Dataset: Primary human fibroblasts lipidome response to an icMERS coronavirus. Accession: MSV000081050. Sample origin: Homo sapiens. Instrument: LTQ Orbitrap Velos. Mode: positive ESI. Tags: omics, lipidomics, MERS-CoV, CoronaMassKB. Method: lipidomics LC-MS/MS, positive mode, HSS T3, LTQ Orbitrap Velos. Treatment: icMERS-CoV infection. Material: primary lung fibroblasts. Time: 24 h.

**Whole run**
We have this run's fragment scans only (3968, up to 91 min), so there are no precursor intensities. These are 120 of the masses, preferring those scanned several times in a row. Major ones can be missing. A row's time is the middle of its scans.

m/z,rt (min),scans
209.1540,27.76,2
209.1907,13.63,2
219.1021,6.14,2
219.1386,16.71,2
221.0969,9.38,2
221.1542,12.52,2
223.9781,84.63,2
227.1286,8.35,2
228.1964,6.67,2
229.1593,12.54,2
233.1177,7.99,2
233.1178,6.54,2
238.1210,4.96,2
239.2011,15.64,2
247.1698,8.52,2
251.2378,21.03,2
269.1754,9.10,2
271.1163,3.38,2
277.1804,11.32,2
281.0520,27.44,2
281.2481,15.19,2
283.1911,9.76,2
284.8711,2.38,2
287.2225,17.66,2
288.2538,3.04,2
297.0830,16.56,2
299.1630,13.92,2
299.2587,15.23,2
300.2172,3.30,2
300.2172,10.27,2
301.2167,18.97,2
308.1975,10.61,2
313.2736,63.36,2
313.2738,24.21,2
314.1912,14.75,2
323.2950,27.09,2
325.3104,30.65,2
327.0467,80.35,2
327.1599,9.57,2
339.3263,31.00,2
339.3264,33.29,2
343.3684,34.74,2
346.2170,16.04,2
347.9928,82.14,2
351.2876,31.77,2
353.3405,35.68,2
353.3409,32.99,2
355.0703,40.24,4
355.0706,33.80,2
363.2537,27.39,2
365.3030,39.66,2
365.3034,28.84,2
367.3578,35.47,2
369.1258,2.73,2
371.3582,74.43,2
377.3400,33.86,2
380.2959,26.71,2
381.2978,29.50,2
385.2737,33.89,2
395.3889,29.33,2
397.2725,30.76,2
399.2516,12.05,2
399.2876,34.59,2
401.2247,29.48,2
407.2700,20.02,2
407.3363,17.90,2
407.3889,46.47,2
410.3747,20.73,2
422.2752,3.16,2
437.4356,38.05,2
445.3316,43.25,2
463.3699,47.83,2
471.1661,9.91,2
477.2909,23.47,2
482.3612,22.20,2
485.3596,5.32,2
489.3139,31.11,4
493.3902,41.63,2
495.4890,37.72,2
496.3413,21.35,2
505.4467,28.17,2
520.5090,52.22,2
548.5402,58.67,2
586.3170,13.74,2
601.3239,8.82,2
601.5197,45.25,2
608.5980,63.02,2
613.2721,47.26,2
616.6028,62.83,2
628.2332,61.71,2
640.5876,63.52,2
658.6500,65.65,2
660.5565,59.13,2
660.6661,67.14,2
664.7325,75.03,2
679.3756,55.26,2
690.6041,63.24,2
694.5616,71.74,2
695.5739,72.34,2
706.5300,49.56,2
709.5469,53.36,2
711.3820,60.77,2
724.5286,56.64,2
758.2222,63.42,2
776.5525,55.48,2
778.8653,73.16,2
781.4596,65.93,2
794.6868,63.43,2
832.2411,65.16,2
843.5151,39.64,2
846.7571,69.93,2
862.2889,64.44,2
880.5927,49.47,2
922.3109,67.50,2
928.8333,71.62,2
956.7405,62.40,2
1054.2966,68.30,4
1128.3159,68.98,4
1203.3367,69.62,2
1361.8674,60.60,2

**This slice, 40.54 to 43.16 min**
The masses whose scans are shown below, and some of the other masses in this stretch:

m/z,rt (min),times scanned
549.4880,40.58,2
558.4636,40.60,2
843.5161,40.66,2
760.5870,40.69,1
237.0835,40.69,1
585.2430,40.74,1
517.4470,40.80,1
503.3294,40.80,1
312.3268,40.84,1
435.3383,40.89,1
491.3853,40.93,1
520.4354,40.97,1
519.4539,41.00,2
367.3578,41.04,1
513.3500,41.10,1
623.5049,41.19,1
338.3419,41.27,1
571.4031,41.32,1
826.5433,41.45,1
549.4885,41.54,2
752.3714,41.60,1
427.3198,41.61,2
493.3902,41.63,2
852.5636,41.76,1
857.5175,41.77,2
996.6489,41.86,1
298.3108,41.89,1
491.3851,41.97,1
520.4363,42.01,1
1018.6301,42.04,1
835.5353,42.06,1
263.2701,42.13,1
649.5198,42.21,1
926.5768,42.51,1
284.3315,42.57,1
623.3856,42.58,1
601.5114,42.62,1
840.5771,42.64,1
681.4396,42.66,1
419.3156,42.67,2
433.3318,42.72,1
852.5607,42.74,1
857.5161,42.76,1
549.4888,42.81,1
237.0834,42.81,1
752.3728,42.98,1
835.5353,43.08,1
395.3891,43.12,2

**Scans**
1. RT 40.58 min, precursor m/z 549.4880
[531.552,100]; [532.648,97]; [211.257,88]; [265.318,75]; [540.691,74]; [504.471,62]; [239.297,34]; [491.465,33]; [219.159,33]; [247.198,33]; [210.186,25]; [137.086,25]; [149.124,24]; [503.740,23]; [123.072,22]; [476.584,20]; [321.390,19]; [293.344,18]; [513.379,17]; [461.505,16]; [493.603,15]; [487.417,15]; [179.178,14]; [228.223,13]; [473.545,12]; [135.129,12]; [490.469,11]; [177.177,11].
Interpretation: The ion is C35H65O4+. A better scan would help confirm this. Much of the strong signal is not assigned to this ion.

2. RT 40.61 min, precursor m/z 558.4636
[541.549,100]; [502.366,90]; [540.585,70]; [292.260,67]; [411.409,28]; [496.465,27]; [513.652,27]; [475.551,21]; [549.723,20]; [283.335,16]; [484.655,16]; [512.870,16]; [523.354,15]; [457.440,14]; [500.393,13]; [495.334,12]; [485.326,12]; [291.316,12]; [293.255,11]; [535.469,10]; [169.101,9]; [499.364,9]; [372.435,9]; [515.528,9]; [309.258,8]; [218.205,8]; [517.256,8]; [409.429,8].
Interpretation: The ion is C34H60N3O3+. A better scan would help confirm this.

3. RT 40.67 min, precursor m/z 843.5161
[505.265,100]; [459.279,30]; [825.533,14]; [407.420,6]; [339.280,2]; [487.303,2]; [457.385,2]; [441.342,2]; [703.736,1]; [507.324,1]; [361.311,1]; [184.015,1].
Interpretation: Tentative composition C46H77NaO10P+. A better scan would help confirm this.

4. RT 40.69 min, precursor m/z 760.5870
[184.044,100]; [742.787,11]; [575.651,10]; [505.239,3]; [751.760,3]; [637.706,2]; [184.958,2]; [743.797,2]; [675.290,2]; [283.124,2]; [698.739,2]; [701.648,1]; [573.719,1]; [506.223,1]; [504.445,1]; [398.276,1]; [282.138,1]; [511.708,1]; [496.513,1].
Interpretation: The ion is C42H83NO8P+. Class: Glycerophospholipids.
Peak formulas, by exact mass:
575.651: C41H83+

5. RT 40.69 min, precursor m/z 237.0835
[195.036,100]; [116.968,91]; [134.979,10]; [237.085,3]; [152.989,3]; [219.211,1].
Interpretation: Likely inorganic or metal-containing ion.

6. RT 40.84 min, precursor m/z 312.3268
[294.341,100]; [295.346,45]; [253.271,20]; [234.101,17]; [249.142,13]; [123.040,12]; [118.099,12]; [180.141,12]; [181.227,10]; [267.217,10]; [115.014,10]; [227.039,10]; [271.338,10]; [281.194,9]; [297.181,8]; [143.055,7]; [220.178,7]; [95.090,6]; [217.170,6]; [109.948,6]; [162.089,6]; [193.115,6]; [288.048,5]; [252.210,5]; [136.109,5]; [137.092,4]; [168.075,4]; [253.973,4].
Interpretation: Tentative composition C20H42NO+. A better scan would help confirm this. Much of the strong signal is not assigned to this ion.

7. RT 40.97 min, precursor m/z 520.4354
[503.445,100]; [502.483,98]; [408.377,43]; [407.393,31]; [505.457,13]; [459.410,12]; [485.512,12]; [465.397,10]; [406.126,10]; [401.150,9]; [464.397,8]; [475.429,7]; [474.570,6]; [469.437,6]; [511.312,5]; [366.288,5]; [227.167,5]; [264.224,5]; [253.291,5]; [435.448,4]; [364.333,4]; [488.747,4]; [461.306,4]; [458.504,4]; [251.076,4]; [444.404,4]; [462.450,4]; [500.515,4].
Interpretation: Tentative composition C32H58NO4+. A better scan would help confirm this. Much of the strong signal is not assigned to this ion.

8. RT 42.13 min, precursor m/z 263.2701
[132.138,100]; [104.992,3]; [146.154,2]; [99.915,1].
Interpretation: Tentative composition C14H35N2O2+.
Peak formulas, by exact mass:
132.138: C7H18NO+

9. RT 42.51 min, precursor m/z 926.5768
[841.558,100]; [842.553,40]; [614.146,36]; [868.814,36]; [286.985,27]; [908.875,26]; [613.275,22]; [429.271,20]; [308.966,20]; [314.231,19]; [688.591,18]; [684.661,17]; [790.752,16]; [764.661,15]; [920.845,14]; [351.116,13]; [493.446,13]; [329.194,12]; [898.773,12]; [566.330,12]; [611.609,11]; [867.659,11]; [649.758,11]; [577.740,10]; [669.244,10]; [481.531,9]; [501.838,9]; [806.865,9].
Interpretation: Tentative composition C49H85NO13P+. This ion alone may not settle the call.

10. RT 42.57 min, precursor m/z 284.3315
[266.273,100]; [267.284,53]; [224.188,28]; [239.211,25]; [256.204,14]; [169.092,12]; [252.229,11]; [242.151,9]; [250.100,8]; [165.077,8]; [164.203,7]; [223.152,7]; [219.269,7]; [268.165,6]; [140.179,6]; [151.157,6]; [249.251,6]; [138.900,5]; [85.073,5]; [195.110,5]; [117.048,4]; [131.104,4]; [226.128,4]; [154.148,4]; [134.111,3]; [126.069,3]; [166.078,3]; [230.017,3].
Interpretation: Tentative composition C19H42N+. Much of the strong signal is not assigned to this ion.

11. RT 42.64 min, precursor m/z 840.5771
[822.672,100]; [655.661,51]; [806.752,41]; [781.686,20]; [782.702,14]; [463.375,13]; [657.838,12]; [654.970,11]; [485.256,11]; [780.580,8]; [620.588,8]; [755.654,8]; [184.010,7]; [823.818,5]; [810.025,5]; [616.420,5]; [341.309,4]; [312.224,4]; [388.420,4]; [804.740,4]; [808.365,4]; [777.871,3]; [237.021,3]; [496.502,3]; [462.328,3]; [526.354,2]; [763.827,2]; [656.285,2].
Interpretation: Tentative composition C46H83NO10P+. Much of the strong signal is not assigned to this ion.

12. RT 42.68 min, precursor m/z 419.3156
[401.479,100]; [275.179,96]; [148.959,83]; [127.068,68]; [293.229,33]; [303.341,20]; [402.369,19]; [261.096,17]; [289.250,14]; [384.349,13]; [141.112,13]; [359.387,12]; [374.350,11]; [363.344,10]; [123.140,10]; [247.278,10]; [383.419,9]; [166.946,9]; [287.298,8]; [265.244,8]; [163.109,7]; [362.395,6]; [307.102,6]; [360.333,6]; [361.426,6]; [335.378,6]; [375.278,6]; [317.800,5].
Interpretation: The ion is C26H43O4+. A better scan would help confirm this. Much of the strong signal is not assigned to this ion.

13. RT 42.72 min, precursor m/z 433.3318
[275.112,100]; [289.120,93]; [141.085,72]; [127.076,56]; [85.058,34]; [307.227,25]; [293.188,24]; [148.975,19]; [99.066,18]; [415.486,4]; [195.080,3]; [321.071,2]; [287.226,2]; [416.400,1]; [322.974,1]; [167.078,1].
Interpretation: Tentative composition C27H45O4+. Much of the strong signal is not assigned to this ion.

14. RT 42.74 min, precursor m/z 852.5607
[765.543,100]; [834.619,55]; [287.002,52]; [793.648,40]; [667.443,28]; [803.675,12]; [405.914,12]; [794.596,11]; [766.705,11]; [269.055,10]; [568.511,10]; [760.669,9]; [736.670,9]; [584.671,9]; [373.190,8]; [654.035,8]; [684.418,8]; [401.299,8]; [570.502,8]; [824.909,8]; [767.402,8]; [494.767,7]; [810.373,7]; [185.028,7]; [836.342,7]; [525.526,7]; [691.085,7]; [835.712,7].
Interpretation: Tentative composition C43H83NO13P+. This ion alone may not settle the call.

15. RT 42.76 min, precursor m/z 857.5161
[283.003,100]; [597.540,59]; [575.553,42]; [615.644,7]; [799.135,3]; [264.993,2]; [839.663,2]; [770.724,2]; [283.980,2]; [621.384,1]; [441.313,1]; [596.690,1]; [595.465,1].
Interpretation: Tentative composition C43H79NaO13P+. A better scan would help confirm this.

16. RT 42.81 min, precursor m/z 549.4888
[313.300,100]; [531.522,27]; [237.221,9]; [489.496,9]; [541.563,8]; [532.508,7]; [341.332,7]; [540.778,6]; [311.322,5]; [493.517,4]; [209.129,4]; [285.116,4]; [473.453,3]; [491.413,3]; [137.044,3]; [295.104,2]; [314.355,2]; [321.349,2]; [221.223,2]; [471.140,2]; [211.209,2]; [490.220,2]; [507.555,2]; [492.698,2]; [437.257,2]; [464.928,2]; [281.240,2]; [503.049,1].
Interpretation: The ion is C35H65O4+. A better scan would help confirm this. Much of the strong signal is not assigned to this ion.

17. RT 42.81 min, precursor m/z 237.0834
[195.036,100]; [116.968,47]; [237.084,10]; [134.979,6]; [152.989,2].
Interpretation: Likely inorganic or metal-containing ion.

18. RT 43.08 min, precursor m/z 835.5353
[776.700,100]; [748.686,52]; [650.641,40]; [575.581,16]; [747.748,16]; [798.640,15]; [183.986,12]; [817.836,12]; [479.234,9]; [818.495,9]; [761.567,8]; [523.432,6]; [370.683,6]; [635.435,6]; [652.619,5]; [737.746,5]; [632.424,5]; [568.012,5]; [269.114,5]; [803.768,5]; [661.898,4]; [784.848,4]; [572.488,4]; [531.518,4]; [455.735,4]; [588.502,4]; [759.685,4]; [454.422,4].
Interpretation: Tentative composition C43H80O13P+. This ion alone may not settle the call. Much of the strong signal is not assigned to this ion.

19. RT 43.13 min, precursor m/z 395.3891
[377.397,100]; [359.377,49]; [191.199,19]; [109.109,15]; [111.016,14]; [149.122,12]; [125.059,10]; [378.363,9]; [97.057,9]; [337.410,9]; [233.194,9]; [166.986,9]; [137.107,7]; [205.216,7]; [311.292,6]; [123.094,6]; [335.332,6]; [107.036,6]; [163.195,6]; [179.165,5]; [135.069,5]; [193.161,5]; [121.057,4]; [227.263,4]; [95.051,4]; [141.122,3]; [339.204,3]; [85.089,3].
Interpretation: The ion is C26H51O2+. A better scan would help confirm this. Much of the strong signal is not assigned to this ion.

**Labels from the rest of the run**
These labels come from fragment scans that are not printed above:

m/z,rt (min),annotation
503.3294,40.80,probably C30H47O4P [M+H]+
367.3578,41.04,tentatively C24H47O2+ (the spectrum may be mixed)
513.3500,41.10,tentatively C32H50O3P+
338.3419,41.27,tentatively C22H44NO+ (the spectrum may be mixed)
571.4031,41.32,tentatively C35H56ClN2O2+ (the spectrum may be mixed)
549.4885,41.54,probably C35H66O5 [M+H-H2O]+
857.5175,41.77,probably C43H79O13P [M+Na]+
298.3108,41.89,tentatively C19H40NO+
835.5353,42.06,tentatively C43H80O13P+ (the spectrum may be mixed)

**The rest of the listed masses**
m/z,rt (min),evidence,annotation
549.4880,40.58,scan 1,probably C35H65O4+ (the spectrum may be mixed)
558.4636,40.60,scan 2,probably C34H60N3O3+
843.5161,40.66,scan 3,tentatively C46H77NaO10P+
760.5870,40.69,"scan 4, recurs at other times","C42H83NO8P+ (perhaps background, or a peak's tail)"
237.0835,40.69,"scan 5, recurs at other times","probably an inorganic or metal-containing ion (perhaps background, or a peak's tail)"
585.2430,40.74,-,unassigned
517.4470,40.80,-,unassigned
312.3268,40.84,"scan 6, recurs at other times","tentatively C20H42NO+ (the spectrum may be mixed) (perhaps background, or a peak's tail)"
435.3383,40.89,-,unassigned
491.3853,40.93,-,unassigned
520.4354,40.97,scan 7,tentatively C32H58NO4+ (the spectrum may be mixed)
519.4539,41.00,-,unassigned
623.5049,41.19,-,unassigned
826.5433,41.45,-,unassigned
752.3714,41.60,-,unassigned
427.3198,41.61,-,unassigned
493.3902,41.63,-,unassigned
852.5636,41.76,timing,probably [M+NH4]+ of the molecule that gives 857.5175 (C43H79O13P)
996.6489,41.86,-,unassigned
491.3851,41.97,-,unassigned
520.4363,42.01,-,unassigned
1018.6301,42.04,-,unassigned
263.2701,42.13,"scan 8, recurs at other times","tentatively C14H35N2O2+ (perhaps background, or a peak's tail)"
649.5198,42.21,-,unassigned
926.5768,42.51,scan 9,tentatively C49H85NO13P+
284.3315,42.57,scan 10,tentatively C19H42N+ (the spectrum may be mixed)
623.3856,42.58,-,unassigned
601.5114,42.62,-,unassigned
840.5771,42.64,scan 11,tentatively C46H83NO10P+ (the spectrum may be mixed)
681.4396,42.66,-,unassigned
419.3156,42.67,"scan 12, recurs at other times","probably C26H43O4+ (the spectrum may be mixed) (perhaps background, or a peak's tail)"
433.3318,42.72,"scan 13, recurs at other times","tentatively C27H45O4+ (the spectrum may be mixed) (perhaps background, or a peak's tail)"
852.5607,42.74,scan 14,tentatively C43H83NO13P+
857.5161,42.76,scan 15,tentatively C43H79NaO13P+
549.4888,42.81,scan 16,probably C35H65O4+ (the spectrum may be mixed)
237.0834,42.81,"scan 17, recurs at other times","probably an inorganic or metal-containing ion (perhaps background, or a peak's tail)"
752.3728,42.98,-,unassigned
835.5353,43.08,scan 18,tentatively C43H80O13P+ (the spectrum may be mixed)
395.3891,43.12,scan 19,probably C26H51O2+ (the spectrum may be mixed)

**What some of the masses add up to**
- At 41.77 min, 2 masses probably come from one molecule, C43H79O13P: 857.5175 [M+Na]+ and 852.5636 [M+NH4]+.